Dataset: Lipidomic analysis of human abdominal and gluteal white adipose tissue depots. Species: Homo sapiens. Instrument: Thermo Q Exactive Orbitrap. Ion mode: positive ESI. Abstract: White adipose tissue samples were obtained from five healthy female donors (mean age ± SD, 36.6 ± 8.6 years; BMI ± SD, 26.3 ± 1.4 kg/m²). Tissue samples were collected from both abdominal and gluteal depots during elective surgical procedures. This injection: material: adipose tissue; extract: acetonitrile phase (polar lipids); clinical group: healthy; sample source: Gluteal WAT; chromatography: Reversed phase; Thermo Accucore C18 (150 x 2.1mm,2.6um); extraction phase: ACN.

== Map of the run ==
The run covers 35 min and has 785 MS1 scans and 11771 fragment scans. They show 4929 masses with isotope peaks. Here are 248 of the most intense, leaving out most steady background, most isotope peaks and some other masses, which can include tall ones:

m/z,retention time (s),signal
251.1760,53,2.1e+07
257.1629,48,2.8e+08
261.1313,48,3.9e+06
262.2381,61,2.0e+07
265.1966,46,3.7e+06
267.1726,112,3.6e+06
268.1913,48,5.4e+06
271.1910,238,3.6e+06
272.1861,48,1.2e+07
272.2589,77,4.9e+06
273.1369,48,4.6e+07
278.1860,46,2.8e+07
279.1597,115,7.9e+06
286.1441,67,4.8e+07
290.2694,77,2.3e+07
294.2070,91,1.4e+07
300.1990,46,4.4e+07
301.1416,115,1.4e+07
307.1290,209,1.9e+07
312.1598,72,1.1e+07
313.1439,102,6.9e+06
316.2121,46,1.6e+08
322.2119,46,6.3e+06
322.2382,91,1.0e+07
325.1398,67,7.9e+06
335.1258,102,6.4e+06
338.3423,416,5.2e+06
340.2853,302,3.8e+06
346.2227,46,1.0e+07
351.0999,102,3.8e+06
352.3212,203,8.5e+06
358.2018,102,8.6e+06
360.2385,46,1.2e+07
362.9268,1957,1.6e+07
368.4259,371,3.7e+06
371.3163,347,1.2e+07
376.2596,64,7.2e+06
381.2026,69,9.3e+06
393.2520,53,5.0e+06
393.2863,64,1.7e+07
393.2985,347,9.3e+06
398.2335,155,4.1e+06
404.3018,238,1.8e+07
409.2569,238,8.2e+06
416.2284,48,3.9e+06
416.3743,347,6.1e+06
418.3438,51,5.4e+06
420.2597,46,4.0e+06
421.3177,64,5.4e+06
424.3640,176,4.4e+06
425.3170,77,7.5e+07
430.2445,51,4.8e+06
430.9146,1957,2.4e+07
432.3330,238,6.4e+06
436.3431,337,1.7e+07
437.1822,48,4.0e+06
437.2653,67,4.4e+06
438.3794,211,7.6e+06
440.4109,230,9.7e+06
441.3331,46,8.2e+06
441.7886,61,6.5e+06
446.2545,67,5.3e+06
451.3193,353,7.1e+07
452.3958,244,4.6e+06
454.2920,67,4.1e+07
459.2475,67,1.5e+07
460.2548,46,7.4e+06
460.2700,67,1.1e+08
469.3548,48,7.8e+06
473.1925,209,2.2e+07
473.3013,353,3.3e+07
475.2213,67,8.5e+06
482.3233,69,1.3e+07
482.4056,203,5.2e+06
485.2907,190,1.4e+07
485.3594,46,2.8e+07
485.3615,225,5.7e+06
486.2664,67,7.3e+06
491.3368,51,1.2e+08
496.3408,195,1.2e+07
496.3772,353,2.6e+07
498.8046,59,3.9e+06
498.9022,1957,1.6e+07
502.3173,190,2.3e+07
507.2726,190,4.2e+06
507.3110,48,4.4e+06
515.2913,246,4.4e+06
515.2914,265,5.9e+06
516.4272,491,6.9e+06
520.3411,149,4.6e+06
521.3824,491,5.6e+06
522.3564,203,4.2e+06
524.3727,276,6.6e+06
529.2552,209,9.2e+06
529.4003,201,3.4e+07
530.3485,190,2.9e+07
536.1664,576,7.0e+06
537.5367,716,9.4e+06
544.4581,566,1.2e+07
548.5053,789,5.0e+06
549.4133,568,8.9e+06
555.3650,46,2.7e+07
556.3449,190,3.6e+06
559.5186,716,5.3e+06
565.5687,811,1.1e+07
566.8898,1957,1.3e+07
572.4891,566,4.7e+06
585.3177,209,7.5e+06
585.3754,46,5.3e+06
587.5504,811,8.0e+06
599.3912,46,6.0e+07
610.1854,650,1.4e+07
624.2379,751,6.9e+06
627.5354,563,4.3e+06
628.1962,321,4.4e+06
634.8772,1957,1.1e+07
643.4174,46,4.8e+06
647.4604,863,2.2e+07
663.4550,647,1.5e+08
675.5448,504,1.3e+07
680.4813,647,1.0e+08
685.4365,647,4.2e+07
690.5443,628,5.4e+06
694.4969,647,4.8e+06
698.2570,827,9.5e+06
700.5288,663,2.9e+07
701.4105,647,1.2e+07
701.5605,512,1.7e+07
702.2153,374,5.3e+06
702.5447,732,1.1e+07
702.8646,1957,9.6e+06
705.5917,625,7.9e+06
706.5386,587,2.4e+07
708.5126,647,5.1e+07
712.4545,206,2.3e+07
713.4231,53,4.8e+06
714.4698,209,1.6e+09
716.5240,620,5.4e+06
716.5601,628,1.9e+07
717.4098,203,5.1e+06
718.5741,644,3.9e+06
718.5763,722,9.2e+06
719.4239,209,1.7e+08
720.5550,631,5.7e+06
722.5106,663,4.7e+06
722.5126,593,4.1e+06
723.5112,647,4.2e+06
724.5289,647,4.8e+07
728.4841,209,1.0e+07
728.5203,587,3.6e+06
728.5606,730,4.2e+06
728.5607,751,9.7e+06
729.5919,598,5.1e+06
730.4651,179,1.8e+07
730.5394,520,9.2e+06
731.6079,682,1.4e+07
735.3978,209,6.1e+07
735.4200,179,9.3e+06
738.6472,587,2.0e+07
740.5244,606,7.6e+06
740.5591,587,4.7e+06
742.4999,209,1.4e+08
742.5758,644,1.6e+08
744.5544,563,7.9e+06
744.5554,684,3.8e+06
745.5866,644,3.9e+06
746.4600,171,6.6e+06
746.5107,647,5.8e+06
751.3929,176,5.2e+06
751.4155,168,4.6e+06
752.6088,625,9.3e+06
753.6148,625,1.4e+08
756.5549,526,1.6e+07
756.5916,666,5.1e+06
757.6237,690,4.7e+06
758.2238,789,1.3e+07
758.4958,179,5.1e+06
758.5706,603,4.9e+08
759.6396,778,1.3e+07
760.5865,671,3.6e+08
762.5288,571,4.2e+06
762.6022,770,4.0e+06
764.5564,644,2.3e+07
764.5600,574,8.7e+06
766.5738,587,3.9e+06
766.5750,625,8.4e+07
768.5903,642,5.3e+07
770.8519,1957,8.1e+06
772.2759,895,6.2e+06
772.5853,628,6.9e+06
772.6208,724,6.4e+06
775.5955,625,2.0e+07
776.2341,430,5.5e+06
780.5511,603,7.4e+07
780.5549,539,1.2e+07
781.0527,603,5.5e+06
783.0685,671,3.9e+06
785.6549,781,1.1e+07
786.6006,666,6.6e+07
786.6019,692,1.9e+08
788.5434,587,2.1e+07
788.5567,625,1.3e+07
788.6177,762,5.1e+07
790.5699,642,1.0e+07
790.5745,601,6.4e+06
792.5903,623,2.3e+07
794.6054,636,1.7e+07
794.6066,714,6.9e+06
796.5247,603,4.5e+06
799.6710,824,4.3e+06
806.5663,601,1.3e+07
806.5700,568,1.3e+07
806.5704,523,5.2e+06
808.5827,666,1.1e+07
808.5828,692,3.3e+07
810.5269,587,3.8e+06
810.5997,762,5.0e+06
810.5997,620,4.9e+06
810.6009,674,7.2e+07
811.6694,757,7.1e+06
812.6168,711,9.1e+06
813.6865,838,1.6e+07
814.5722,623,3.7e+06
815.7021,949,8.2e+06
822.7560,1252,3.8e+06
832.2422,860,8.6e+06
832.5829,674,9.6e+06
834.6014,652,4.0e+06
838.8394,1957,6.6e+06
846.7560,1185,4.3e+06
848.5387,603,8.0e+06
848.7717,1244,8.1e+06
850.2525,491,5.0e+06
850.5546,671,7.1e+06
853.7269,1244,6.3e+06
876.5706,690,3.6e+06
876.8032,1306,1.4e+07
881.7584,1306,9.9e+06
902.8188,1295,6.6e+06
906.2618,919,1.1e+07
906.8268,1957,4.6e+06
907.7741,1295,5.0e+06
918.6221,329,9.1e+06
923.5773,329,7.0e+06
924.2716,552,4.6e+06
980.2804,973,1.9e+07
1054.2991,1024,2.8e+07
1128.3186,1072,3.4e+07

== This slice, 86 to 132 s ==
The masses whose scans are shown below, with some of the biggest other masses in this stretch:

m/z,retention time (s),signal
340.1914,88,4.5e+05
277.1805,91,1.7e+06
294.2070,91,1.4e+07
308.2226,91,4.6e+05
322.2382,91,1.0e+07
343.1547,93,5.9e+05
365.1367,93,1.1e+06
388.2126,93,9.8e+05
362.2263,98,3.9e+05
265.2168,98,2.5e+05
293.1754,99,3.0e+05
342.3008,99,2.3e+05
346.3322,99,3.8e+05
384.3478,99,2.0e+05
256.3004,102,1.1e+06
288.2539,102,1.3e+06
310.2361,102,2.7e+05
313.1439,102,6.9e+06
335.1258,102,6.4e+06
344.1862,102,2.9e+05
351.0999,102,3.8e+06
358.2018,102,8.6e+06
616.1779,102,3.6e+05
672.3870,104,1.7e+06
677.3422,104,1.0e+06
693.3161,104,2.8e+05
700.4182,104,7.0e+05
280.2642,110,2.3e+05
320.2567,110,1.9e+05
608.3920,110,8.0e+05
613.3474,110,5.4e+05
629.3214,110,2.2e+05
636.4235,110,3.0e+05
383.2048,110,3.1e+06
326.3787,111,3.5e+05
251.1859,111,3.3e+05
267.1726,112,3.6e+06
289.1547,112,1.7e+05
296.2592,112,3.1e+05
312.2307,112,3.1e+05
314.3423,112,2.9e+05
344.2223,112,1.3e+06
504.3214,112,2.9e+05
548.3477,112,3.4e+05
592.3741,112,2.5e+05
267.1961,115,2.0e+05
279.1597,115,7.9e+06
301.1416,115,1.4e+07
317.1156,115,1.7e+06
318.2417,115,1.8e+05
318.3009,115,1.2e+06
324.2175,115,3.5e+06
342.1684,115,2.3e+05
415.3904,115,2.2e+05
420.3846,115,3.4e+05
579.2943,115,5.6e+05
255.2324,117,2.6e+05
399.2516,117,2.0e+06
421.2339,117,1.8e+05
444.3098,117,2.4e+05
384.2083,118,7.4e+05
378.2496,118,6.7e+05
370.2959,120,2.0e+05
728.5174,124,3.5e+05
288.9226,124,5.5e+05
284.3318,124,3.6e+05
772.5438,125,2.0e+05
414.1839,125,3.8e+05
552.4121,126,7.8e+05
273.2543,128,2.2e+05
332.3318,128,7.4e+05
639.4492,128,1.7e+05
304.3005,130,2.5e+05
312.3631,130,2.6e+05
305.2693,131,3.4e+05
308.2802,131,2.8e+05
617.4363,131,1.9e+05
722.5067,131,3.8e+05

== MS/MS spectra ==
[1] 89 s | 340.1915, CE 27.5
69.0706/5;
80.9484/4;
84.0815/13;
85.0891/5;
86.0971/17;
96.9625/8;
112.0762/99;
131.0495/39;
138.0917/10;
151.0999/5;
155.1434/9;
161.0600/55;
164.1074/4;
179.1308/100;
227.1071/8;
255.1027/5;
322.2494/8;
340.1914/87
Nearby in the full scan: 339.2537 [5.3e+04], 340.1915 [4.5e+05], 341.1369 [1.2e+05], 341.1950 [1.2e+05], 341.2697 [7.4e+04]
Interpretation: The ion is C21H26NO3+.
Assigned peaks:
  340.1914: precursor
  255.1027: C16H15O3+ loss of C5H11N
  227.1071: C15H15O2+ loss of C6H11NO
  179.1308: C11H17NO+•
  164.1074: C10H14NO+ loss of C11H12O2
  161.0600: C10H9O2+ loss of C11H17NO
  155.1434: C10H19O+ loss of C11H7NO2
  138.0917: C8H12NO+
  131.0495: C9H7O+
  112.0762: C6H10NO+
  86.0971: C5H12N+
  84.0815: C5H10N+
  69.0706: C5H9+

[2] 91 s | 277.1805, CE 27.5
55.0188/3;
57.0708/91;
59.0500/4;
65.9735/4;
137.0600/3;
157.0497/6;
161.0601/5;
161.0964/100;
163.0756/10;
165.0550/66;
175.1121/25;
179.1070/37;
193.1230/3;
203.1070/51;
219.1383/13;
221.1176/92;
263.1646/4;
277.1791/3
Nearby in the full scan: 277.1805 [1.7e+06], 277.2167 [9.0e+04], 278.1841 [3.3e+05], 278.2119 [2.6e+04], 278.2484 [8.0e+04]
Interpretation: The ion is C17H25O3+.
Assigned peaks:
  277.1791: precursor
  221.1176: C13H17O3+ loss of C4H8
  219.1383: C14H19O2+ loss of C3H6O
  203.1070: C13H15O2+ loss of C4H10O
  179.1070: C11H15O2+ loss of C6H10O
  175.1121: C12H15O+ loss of C5H10O2
  165.0550: C9H9O3+ loss of C8H16
  163.0756: C10H11O2+ loss of C7H14O
  161.0964: C11H13O+ loss of C6H12O2
  161.0601: C10H9O2+ loss of C7H16O
  59.0500: C3H7O+
  57.0708: C4H9+
Structure candidates for C17H24O3 [M+H]+, most likely first:
  0.10 CC(C)(C)C1=CC(=CC(=O)CO)C=C(C(C)(C)C)C1=O
  0.90 something else

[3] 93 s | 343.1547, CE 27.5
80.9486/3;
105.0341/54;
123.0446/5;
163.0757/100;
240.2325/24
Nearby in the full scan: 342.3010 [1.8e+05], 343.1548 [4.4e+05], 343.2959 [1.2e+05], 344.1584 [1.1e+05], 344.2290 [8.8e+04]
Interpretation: The ion is C20H23O5+.
Assigned peaks:
  163.0757: C10H11O2+ loss of C10H12O3
  123.0446: C7H7O2+
  105.0341: C7H5O+

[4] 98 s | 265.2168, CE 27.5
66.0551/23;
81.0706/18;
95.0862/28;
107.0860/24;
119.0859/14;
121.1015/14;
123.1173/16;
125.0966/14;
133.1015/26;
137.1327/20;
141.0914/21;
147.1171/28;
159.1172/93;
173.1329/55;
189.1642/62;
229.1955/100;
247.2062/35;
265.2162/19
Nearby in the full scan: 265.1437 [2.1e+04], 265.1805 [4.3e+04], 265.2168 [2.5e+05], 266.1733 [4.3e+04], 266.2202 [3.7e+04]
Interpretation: The ion is C17H29O2+.
Assigned peaks:
  265.2162: precursor
  247.2062: C17H27O+ loss of H2O
  229.1955: C17H25+ loss of 2 H2O
  189.1642: C14H21+ loss of C3H8O2
  147.1171: C11H15+ loss of C6H14O2
  141.0914: C8H13O2+ loss of C9H16
  137.1327: C10H17+ loss of C7H12O2
  133.1015: C10H13+ loss of C7H16O2
  125.0966: C8H13O+ loss of C9H16O
  123.1173: C9H15+ loss of C8H14O2
  121.1015: C9H13+ loss of C8H16O2
  119.0859: C9H11+ loss of C8H18O2
  107.0860: C8H11+ loss of C9H18O2
  95.0862: C7H11+ loss of C10H18O2
  81.0706: C6H9+ loss of C11H20O2

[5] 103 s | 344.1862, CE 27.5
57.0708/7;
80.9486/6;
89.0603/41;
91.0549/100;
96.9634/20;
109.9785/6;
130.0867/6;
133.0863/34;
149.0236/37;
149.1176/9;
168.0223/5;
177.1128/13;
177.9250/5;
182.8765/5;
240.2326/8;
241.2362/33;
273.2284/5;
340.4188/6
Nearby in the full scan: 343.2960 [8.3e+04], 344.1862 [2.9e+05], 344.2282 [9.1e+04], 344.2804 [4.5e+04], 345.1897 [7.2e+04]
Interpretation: The ion is C20H26NO4+.
Assigned peaks:
  149.1176: C7H17O3+ loss of C13H9NO
  149.0236: C8H5O3+ loss of C12H21NO
  91.0549: C7H7+
  57.0708: C4H9+

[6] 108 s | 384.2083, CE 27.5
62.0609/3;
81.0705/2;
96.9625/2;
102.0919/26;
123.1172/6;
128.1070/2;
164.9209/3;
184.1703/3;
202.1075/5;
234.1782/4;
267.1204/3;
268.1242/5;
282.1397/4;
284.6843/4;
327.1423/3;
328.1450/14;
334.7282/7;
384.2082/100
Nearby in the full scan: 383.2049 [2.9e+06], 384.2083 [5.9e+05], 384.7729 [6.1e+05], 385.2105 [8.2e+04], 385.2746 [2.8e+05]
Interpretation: The ion is C18H32NaO7+. The selected precursor is its M+1 isotope peak.

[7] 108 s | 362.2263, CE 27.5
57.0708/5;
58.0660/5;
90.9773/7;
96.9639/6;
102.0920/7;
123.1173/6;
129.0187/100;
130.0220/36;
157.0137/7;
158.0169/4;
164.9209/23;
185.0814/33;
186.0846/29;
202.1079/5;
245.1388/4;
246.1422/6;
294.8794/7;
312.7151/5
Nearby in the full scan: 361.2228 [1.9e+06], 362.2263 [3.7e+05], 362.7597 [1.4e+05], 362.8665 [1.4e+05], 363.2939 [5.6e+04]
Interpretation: Likely Tributyl citrate, CCCCOC(=O)CC(O)(CC(=O)OCCCC)C(=O)OCCCC (C18H32O7, [M+H]+). Class: Carboxylic acids and derivatives. The selected precursor is its M+1 isotope peak.

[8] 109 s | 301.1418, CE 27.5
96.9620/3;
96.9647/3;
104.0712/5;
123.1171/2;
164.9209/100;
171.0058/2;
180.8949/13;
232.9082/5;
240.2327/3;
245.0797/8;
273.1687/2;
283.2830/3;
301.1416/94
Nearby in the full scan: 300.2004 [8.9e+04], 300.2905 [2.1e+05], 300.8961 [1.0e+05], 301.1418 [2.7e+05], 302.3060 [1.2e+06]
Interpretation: The ion is C16H22NaO4+. This ion alone may not settle the call. Some main peaks are unassigned, so the spectrum may be mixed. The spectrum may be mixed.

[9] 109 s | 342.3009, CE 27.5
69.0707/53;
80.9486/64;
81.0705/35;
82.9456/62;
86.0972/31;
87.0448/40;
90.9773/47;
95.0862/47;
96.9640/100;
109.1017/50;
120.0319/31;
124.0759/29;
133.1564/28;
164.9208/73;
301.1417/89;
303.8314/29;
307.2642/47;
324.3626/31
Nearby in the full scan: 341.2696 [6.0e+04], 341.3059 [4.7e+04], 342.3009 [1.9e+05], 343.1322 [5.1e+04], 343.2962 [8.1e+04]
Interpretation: The ion is C20H40NO3+. A better scan would help confirm this.

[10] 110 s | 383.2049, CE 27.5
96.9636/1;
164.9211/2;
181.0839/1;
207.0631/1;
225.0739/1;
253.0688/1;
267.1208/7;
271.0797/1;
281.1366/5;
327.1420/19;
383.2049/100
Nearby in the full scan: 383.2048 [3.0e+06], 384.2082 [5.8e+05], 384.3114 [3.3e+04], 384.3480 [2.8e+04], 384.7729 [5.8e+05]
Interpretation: Likely Tributyl citrate, CCCCOC(=O)CC(O)(CC(=O)OCCCC)C(=O)OCCCC (C18H32O7, [M+Na]+).
Assigned peaks:
  383.2049: precursor
  327.1420: C14H24NaO7+ loss of C4H8
  281.1366: C13H22NaO5+ loss of C5H10O2
  267.1208: C12H20NaO5+ loss of C6H12O2
  253.0688: C10H14NaO6+ loss of C8H18O
  225.0739: C9H14NaO5+ loss of C9H18O2
  207.0631: C9H12NaO4+ loss of C9H20O3
Structure candidates for C18H32O7 [M+Na]+, most likely first:
  0.88 Tributyl citrate, CCCCOC(=O)CC(O)(CC(=O)OCCCC)C(=O)OCCCC
  0.06 tris(2-methylpropyl) 2-hydroxypropane-1,2,3-tricarboxylate, CC(C)COC(=O)CC(O)(CC(=O)OCC(C)C)C(=O)OCC(C)C
  0.06 something else

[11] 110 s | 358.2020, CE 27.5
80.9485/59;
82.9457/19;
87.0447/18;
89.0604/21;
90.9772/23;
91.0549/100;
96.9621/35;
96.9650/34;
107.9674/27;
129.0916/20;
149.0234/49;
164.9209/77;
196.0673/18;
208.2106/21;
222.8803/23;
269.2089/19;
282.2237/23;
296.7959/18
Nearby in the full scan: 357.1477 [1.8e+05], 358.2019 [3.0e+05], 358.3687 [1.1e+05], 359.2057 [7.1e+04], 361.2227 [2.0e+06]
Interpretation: Tentative composition C21H28NO4+.

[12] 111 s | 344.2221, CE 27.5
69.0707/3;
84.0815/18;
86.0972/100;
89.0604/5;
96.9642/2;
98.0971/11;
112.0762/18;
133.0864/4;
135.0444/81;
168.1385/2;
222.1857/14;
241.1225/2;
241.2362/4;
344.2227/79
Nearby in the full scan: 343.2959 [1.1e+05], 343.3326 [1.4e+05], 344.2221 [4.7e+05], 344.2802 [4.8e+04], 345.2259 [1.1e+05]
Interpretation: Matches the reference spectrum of Piperolein B. Formula C21H29NO3, ion [M+H]+, structure O=C(CCCCCCC=Cc1ccc2c(c1)OCO2)N1CCCCC1. Regioisomers cannot be ruled out by MS2.
Assigned peaks:
  344.2227: precursor
  241.1225: C16H17O2+ loss of C5H13NO
  222.1857: C14H24NO+ (*C=CCCCCCCC(=O)N1CCCCC1)
  168.1385: C10H18NO+ (*CCCCC(=O)N1CCCCC1)
  135.0444: C8H7O2+
  112.0762: C6H10NO+ (*C(=O)N1CCCCC1)
  98.0971: C6H12N+
  86.0972: C5H12N+ (*N1CCCCC1)
  84.0815: C5H10N+ tetrahydropyridinium (piperidine type)
  69.0707: C5H9+

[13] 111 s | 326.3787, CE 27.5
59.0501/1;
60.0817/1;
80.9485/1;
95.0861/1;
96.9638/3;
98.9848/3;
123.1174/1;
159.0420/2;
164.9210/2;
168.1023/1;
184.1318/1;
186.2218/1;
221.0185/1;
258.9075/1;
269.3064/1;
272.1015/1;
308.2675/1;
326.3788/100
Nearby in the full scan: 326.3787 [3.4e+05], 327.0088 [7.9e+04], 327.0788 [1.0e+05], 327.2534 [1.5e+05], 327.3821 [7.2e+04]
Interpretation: Tentative composition C22H48N+.

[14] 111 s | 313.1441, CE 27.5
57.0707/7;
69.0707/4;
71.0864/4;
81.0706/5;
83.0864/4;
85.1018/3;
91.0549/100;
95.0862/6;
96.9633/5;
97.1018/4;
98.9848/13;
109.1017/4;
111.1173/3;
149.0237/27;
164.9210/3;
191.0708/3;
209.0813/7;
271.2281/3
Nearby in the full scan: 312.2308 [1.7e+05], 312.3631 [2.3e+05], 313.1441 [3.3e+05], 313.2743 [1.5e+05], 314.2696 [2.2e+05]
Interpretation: Likely Benzyl butyl phthalate, CCCCOC(=O)c1ccccc1C(=O)OCc1ccccc1 or a close isomer (C19H20O4, [M+H]+). The spectrum may be mixed.
Assigned peaks:
  209.0813: C11H13O4+ loss of C8H8
  149.0237: C8H5O3+ loss of C11H16O
  109.1017: C8H13+
  97.1018: C7H13+
  95.0862: C7H11+
  91.0549: C7H7+
  81.0706: C6H9+
  69.0707: C5H9+
  57.0707: C4H9+

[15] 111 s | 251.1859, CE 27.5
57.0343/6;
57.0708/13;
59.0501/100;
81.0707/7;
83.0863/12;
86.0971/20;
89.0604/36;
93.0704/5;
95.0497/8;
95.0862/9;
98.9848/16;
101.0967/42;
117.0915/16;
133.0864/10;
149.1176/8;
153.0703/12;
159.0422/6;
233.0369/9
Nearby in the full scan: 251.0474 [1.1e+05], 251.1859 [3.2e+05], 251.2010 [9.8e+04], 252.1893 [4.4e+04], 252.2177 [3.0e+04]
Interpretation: Fragments with one fitting formula: 149.1176 C7H17O3+, 133.0864 C6H13O3+, 117.0915 C6H13O2+, 101.0967 C6H13O+, 89.0604 C4H9O2+, 86.0971 C5H12N+. Possible markers: 89.0604 (polyethylene glycol unit), 86.0971 (leucine or isoleucine immonium).

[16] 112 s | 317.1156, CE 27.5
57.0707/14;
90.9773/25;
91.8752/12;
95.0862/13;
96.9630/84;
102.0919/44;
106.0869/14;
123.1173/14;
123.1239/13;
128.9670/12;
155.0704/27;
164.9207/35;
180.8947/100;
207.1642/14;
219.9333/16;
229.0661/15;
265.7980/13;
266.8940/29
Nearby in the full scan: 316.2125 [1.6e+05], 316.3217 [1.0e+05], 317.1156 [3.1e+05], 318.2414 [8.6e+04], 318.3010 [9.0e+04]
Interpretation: Elutes with scan 8, and the two masses fit one molecule, C16H22O4, as [M+Na]+ there and [M+K]+ here. That would make the ion C16H22KO4+.

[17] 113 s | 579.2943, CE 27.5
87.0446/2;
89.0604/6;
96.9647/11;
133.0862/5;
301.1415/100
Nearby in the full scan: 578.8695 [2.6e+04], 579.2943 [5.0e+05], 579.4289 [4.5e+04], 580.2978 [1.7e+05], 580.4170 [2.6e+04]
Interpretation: Comes out with scan 8, and the two masses fit one molecule, C16H22O4, as [M+Na]+ there and [2M+Na]+ here. The ion is then C32H44NaO8+.
Assigned peaks:
  301.1415: C16H22NaO4+

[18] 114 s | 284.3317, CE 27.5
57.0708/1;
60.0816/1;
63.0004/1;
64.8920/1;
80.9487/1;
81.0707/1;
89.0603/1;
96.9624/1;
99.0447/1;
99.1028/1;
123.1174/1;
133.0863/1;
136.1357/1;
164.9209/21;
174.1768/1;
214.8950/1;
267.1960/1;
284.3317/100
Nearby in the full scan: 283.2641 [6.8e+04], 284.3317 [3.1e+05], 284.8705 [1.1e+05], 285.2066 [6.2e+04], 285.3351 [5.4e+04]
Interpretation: The ion is C19H42N+. A better scan would help confirm this.

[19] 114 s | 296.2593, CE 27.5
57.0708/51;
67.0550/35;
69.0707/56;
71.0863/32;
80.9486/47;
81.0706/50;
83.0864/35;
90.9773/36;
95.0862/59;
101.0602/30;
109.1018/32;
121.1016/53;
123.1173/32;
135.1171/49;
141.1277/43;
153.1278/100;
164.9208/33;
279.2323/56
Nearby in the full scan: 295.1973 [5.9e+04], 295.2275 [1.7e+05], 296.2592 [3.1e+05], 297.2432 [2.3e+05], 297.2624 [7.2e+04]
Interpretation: The ion is C18H34NO2+.
Assigned peaks:
  279.2323: C18H31O2+ loss of NH3
  153.1278: C10H17O+ loss of C8H17NO
  141.1277: C9H17O+ loss of C9H17NO
  135.1171: C10H15+ loss of C8H19NO2
  123.1173: C9H15+ loss of C9H19NO2
  121.1016: C9H13+ loss of C9H21NO2
  109.1018: C8H13+ loss of C10H21NO2
  101.0602: C5H9O2+ loss of C13H25N
  95.0862: C7H11+
  83.0864: C6H11+
  81.0706: C6H9+
  71.0863: C5H11+
  69.0707: C5H9+
  67.0550: C5H7+
  57.0708: C4H9+

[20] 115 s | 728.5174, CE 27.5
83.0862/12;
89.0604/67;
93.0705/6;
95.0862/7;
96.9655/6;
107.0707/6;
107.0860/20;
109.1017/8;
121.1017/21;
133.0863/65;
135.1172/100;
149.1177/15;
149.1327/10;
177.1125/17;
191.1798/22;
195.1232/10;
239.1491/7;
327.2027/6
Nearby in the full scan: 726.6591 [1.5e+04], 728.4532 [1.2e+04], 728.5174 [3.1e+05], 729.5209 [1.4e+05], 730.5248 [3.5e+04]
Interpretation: Tentative composition C36H74NO13+. This spectrum alone may not be enough to confirm it.
Assigned peaks:
  327.2027: C14H31O8+
  239.1491: C10H23O6+
  195.1232: C8H19O5+
  191.1798: C14H23+
  177.1125: C8H17O4+
  149.1327: C11H17+
  149.1177: C7H17O3+
  135.1172: C10H15+
  133.0863: C6H13O3+
  121.1017: C9H13+
  109.1017: C8H13+
  107.0860: C8H11+
  107.0707: C4H11O3+
  95.0862: C7H11+
  93.0705: C7H9+
  89.0604: C4H9O2+
  83.0862: C6H11+
Structure candidates for C36H70O13 [M+NH4]+, most likely first:
  0.12 CCCCCCCCCC(=O)OCCOCCOCCOCCOCCOCCOCCOCCOCCOCCOC(=O)CCCCC
  0.08 CCCCC(CC)C(=O)OCCOCCOCCOCCOCCOCCOCCOCCOCCOCCOC(=O)C(CC)CCCC
  0.04 CCCCCCCC(=O)OCCOCCOCCOCCOCCOCCOCCOCCOCCOCCOC(=O)C(CC)CCCC
  0.76 something else

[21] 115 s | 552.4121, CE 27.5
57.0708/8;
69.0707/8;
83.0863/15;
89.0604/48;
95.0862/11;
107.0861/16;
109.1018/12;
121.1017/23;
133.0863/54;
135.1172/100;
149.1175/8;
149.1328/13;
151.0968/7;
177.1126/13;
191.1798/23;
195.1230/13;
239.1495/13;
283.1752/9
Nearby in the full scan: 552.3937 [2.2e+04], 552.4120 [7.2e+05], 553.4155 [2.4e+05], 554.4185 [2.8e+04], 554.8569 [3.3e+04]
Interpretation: Tentative composition C28H58NO9+.
Assigned peaks:
  283.1752: C12H27O7+
  239.1495: C10H23O6+
  195.1230: C8H19O5+
  191.1798: C14H23+
  177.1126: C8H17O4+
  151.0968: C6H15O4+
  149.1328: C11H17+
  149.1175: C7H17O3+
  135.1172: C10H15+
  133.0863: C6H13O3+
  121.1017: C9H13+
  109.1018: C8H13+
  107.0861: C8H11+
  95.0862: C7H11+
  89.0604: C4H9O2+
  83.0863: C6H11+
  69.0707: C5H9+
  57.0708: C4H9+

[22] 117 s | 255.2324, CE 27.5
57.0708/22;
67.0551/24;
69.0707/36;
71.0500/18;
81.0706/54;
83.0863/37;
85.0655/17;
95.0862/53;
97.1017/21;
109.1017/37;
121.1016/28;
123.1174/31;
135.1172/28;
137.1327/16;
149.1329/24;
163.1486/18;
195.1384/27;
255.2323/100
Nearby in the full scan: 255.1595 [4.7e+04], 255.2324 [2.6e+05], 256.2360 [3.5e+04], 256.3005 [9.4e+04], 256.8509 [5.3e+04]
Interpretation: The ion is C16H31O2+.
Assigned peaks:
  255.2323: precursor
  137.1327: C10H17+ loss of C6H14O2
  135.1172: C10H15+
  123.1174: C9H15+ loss of C7H16O2
  121.1016: C9H13+
  109.1017: C8H13+ loss of C8H18O2
  97.1017: C7H13+ loss of C9H18O2
  95.0862: C7H11+ loss of C9H20O2
  85.0655: C5H9O+ loss of C11H22O
  83.0863: C6H11+ loss of C10H20O2
  81.0706: C6H9+ loss of C10H22O2
  71.0500: C4H7O+ loss of C12H24O
  69.0707: C5H9+ loss of C11H22O2
  67.0551: C5H7+ loss of C11H24O2
  57.0708: C4H9+ loss of C12H22O2

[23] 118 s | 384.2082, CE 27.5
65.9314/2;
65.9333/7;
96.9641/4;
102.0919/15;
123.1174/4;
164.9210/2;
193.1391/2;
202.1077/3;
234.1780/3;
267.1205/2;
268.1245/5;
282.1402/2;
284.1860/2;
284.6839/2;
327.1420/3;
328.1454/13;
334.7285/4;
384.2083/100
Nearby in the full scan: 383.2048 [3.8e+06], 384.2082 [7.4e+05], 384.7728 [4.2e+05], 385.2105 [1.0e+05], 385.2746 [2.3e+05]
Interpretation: The ion is C18H32NaO7+. The selected precursor is its M+1 isotope peak.

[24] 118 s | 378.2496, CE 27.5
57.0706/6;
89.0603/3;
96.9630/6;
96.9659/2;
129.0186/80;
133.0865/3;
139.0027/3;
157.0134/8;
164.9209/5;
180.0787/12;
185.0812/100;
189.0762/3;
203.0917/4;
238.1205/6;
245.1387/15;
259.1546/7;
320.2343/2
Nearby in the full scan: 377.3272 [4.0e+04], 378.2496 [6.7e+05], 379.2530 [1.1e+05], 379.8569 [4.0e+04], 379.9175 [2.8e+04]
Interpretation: Likely Tributyl citrate, CCCCOC(=O)CC(O)(CC(=O)OCCCC)C(=O)OCCCC (C18H32O7, [M+NH4]+).
Assigned peaks:
  259.1546: C13H23O5+ loss of C5H13NO2
  245.1387: C12H21O5+ (*C(O)(CC(=O)OCCCC)C(=O)OCCCC)
  185.0812: C9H13O4+
  180.0787: C10H12O3+•
  157.0134: C6H5O5+
  129.0186: C5H5O4+
  57.0706: C4H9+ (*CCCC)
Structure candidates for C18H32O7 [M+NH4]+, most likely first:
  0.72 Tributyl citrate, CCCCOC(=O)CC(O)(CC(=O)OCCCC)C(=O)OCCCC
  0.05 tris(2-methylpropyl) 2-hydroxypropane-1,2,3-tricarboxylate, CC(C)COC(=O)CC(O)(CC(=O)OCC(C)C)C(=O)OCC(C)C
  0.03 dibutyl 2-(1-butylperoxyethenyl)-2-hydroxybutanedioate, C=C(OOCCCC)C(O)(CC(=O)OCCCC)C(=O)OCCCC
  0.20 something else

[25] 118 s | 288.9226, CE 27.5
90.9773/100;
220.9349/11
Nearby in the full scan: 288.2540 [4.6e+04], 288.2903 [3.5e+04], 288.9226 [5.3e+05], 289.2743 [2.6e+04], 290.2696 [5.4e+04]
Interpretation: Likely inorganic or metal-containing ion. A better scan would help confirm this.

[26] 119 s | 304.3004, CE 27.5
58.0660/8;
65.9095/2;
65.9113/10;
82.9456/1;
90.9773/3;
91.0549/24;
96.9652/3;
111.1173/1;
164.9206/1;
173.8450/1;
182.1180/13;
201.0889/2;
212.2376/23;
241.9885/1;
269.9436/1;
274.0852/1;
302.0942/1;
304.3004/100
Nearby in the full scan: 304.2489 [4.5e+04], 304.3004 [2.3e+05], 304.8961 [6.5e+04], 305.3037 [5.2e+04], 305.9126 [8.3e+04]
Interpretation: [M]+ of C21H38N; a weak lead is Benzododecinium, CCCCCCCCCCCC[N+](C)(C)Cc1ccccc1 or something close to it. This spectrum alone may not be enough to confirm it.
Assigned peaks:
  304.3004: precursor
  212.2376: C14H30N+ loss of C7H8
  111.1173: C8H15+ loss of C13H23N
  91.0549: C7H7+
  58.0660: C3H8N+

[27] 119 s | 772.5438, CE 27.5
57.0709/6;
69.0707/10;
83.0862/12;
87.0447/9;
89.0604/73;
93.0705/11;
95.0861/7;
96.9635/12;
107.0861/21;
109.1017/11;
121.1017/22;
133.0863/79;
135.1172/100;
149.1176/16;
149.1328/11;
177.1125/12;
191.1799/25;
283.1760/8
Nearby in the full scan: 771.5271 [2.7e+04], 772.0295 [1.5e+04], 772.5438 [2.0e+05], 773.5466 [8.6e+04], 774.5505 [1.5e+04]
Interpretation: Tentative composition C38H78NO14+. This spectrum alone may not be enough to confirm it.
Assigned peaks:
  283.1760: C12H27O7+
  191.1799: C14H23+
  177.1125: C8H17O4+
  149.1328: C11H17+
  149.1176: C7H17O3+
  135.1172: C10H15+
  133.0863: C6H13O3+
  121.1017: C9H13+
  109.1017: C8H13+
  107.0861: C8H11+
  95.0861: C7H11+
  93.0705: C7H9+
  89.0604: C4H9O2+
  87.0447: C4H7O2+
  83.0862: C6H11+
  69.0707: C5H9+
  57.0709: C4H9+

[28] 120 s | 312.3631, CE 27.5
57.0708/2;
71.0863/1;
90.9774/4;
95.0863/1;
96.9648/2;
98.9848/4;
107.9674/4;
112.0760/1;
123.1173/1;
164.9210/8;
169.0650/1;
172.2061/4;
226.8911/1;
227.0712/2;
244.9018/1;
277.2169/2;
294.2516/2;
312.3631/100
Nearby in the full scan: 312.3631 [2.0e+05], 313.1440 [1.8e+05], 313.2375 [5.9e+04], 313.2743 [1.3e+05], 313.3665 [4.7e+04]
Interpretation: Fragments with one fitting formula: 172.2061 C11H26N+, 112.0760 C6H10NO+, 95.0863 C7H11+.

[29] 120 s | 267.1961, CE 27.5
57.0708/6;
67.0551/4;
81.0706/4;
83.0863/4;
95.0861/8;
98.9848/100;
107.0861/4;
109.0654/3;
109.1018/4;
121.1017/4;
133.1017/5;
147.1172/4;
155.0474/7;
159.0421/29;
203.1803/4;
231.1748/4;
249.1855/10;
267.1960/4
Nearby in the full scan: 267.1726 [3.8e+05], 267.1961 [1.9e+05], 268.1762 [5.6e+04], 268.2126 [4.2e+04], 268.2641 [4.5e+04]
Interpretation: The ion is C16H27O3+. Some main peaks are unassigned, so the spectrum may be mixed. The spectrum may be mixed.

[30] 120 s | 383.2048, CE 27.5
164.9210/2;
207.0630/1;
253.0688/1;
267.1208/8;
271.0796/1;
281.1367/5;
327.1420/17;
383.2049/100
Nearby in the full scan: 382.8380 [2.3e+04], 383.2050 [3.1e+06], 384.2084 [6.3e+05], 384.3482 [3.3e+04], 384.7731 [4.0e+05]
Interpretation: Likely Tributyl citrate, CCCCOC(=O)CC(O)(CC(=O)OCCCC)C(=O)OCCCC (C18H32O7, [M+Na]+).
Assigned peaks:
  383.2049: precursor
  327.1420: C14H24NaO7+ loss of C4H8
  281.1367: C13H22NaO5+ loss of C5H10O2
  267.1208: C12H20NaO5+ loss of C6H12O2
  253.0688: C10H14NaO6+ loss of C8H18O
  207.0630: C9H12NaO4+ loss of C9H20O3
Structure candidates for C18H32O7 [M+Na]+, most likely first:
  0.88 Tributyl citrate, CCCCOC(=O)CC(O)(CC(=O)OCCCC)C(=O)OCCCC
  0.06 tris(2-methylpropyl) 2-hydroxypropane-1,2,3-tricarboxylate, CC(C)COC(=O)CC(O)(CC(=O)OCC(C)C)C(=O)OCC(C)C
  0.06 something else

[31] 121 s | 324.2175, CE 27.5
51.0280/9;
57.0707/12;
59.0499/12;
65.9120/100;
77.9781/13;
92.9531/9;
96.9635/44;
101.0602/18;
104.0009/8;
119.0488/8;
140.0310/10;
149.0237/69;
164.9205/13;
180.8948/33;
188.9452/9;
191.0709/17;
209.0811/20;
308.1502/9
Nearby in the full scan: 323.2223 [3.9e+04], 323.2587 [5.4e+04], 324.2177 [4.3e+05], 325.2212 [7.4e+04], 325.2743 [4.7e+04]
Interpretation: The ion is C18H30NO4+. Some main peaks are unassigned, so the spectrum may be mixed.

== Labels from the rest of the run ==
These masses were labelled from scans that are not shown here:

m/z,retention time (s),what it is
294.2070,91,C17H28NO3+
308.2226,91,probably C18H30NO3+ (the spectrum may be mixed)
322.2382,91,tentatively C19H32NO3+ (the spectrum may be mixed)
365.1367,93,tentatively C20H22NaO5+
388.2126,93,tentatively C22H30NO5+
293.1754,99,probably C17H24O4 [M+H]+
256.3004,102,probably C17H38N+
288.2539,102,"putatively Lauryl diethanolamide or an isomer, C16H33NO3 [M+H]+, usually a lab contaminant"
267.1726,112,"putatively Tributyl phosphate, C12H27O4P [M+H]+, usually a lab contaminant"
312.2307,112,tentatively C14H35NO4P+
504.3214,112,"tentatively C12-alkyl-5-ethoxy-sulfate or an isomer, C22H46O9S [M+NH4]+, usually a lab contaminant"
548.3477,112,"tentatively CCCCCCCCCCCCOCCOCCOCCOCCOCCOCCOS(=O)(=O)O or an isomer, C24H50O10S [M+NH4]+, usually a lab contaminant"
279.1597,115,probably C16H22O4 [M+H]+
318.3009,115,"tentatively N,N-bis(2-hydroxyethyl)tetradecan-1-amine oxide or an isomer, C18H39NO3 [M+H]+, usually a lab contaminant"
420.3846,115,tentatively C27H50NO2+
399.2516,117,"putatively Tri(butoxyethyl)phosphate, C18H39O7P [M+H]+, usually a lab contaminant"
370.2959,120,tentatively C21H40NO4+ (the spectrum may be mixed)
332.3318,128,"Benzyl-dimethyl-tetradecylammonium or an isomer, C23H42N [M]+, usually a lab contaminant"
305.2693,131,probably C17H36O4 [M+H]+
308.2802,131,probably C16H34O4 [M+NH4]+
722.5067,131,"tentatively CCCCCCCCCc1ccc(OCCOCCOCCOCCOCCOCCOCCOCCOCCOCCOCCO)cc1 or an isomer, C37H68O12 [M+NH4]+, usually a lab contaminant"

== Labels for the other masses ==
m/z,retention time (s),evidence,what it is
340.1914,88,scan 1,C21H26NO3+
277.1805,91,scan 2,C17H25O3+
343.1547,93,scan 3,C20H23O5+
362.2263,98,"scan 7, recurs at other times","perhaps an isotope peak of C18H33O7+ (perhaps background, or a peak's tail)"
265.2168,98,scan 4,C17H29O2+
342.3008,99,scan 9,probably C20H40NO3+
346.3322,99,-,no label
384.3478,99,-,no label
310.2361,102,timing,"probably [M+Na]+ of the molecule that gives 288.2539 (putatively Lauryl diethanolamide or an isomer), usually a lab contaminant"
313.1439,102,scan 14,"likely Benzyl butyl phthalate or an isomer, C19H20O4 [M+H]+ (the spectrum may be mixed), usually a lab contaminant"
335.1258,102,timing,"probably [M+Na]+ of the molecule that gives 313.1439 (likely Benzyl butyl phthalate or an isomer), usually a lab contaminant"
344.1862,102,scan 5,C20H26NO4+
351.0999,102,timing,"probably [M+K]+ of the molecule that gives 313.1439 (likely Benzyl butyl phthalate or an isomer), usually a lab contaminant"
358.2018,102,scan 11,tentatively C21H28NO4+
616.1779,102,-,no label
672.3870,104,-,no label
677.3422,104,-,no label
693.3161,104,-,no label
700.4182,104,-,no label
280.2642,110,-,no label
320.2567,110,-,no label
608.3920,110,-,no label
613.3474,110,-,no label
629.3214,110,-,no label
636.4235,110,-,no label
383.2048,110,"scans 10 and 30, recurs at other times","likely Tributyl citrate, C18H32O7 [M+Na]+, usually a lab contaminant (perhaps background, or a peak's tail)"
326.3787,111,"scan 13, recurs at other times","tentatively C22H48N+ (perhaps background, or a peak's tail)"
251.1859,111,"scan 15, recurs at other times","no label (perhaps background, or a peak's tail)"
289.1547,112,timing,"probably [M+Na]+ of the molecule that gives 267.1726 (putatively Tributyl phosphate), usually a lab contaminant"
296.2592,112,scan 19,C18H34NO2+
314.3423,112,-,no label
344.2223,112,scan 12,"putatively Piperolein B, C21H29NO3 [M+H]+"
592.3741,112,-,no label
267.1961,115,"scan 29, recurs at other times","probably C16H27O3+ (the spectrum may be mixed) (perhaps background, or a peak's tail)"
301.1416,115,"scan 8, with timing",probably [M+Na]+ of the molecule that gives 279.1597 (C16H22O4)
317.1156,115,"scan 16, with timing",probably [M+K]+ of the molecule that gives 279.1597 (C16H22O4)
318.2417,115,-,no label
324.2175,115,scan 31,probably C18H30NO4+ (the spectrum may be mixed)
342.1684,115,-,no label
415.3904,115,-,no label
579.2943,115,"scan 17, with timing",probably [2M+Na]+ of the molecule that gives 279.1597 (C16H22O4)
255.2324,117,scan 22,C16H31O2+
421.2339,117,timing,"probably [M+Na]+ of the molecule that gives 399.2516 (putatively Tri(butoxyethyl)phosphate), usually a lab contaminant"
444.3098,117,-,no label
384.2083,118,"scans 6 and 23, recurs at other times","perhaps an isotope peak of C18H32NaO7+ (perhaps background, or a peak's tail)"
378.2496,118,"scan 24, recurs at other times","likely Tributyl citrate, C18H32O7 [M+NH4]+, usually a lab contaminant (perhaps background, or a peak's tail)"
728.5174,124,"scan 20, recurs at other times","tentatively C36H74NO13+ (perhaps background, or a peak's tail)"
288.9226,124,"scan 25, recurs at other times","probably an inorganic or metal-containing ion (perhaps background, or a peak's tail)"
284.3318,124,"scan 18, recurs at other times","probably C19H42N+ (perhaps background, or a peak's tail)"
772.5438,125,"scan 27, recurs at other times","tentatively C38H78NO14+ (perhaps background, or a peak's tail)"
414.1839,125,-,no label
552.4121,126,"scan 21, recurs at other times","tentatively C28H58NO9+ (perhaps background, or a peak's tail)"
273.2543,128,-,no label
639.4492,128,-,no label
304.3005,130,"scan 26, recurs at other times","tentatively Benzododecinium or an isomer, C21H38N [M]+, usually a lab contaminant (perhaps background, or a peak's tail)"
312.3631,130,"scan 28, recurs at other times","no label (perhaps background, or a peak's tail)"
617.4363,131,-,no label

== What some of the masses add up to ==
- At 102 s, 3 masses probably come from one molecule, likely Benzyl butyl phthalate or an isomer (C19H20O4), usually a lab contaminant: 313.1439 [M+H]+, 335.1258 [M+Na]+ and 351.0999 [M+K]+.
- At 102 s, 2 masses probably come from one molecule, putatively Lauryl diethanolamide or an isomer (C16H33NO3), usually a lab contaminant: 288.2539 [M+H]+ and 310.2361 [M+Na]+.
- At 112 s, 2 masses probably come from one molecule, putatively Tributyl phosphate (C12H27O4P), usually a lab contaminant: 267.1726 [M+H]+ and 289.1547 [M+Na]+.
- At 115 s, 4 masses probably come from one molecule, C16H22O4: 279.1597 [M+H]+, 301.1416 [M+Na]+, 317.1156 [M+K]+ and 579.2943 [2M+Na]+.
- At 117 s, 2 masses probably come from one molecule, putatively Tri(butoxyethyl)phosphate (C18H39O7P), usually a lab contaminant: 399.2516 [M+H]+ and 421.2339 [M+Na]+.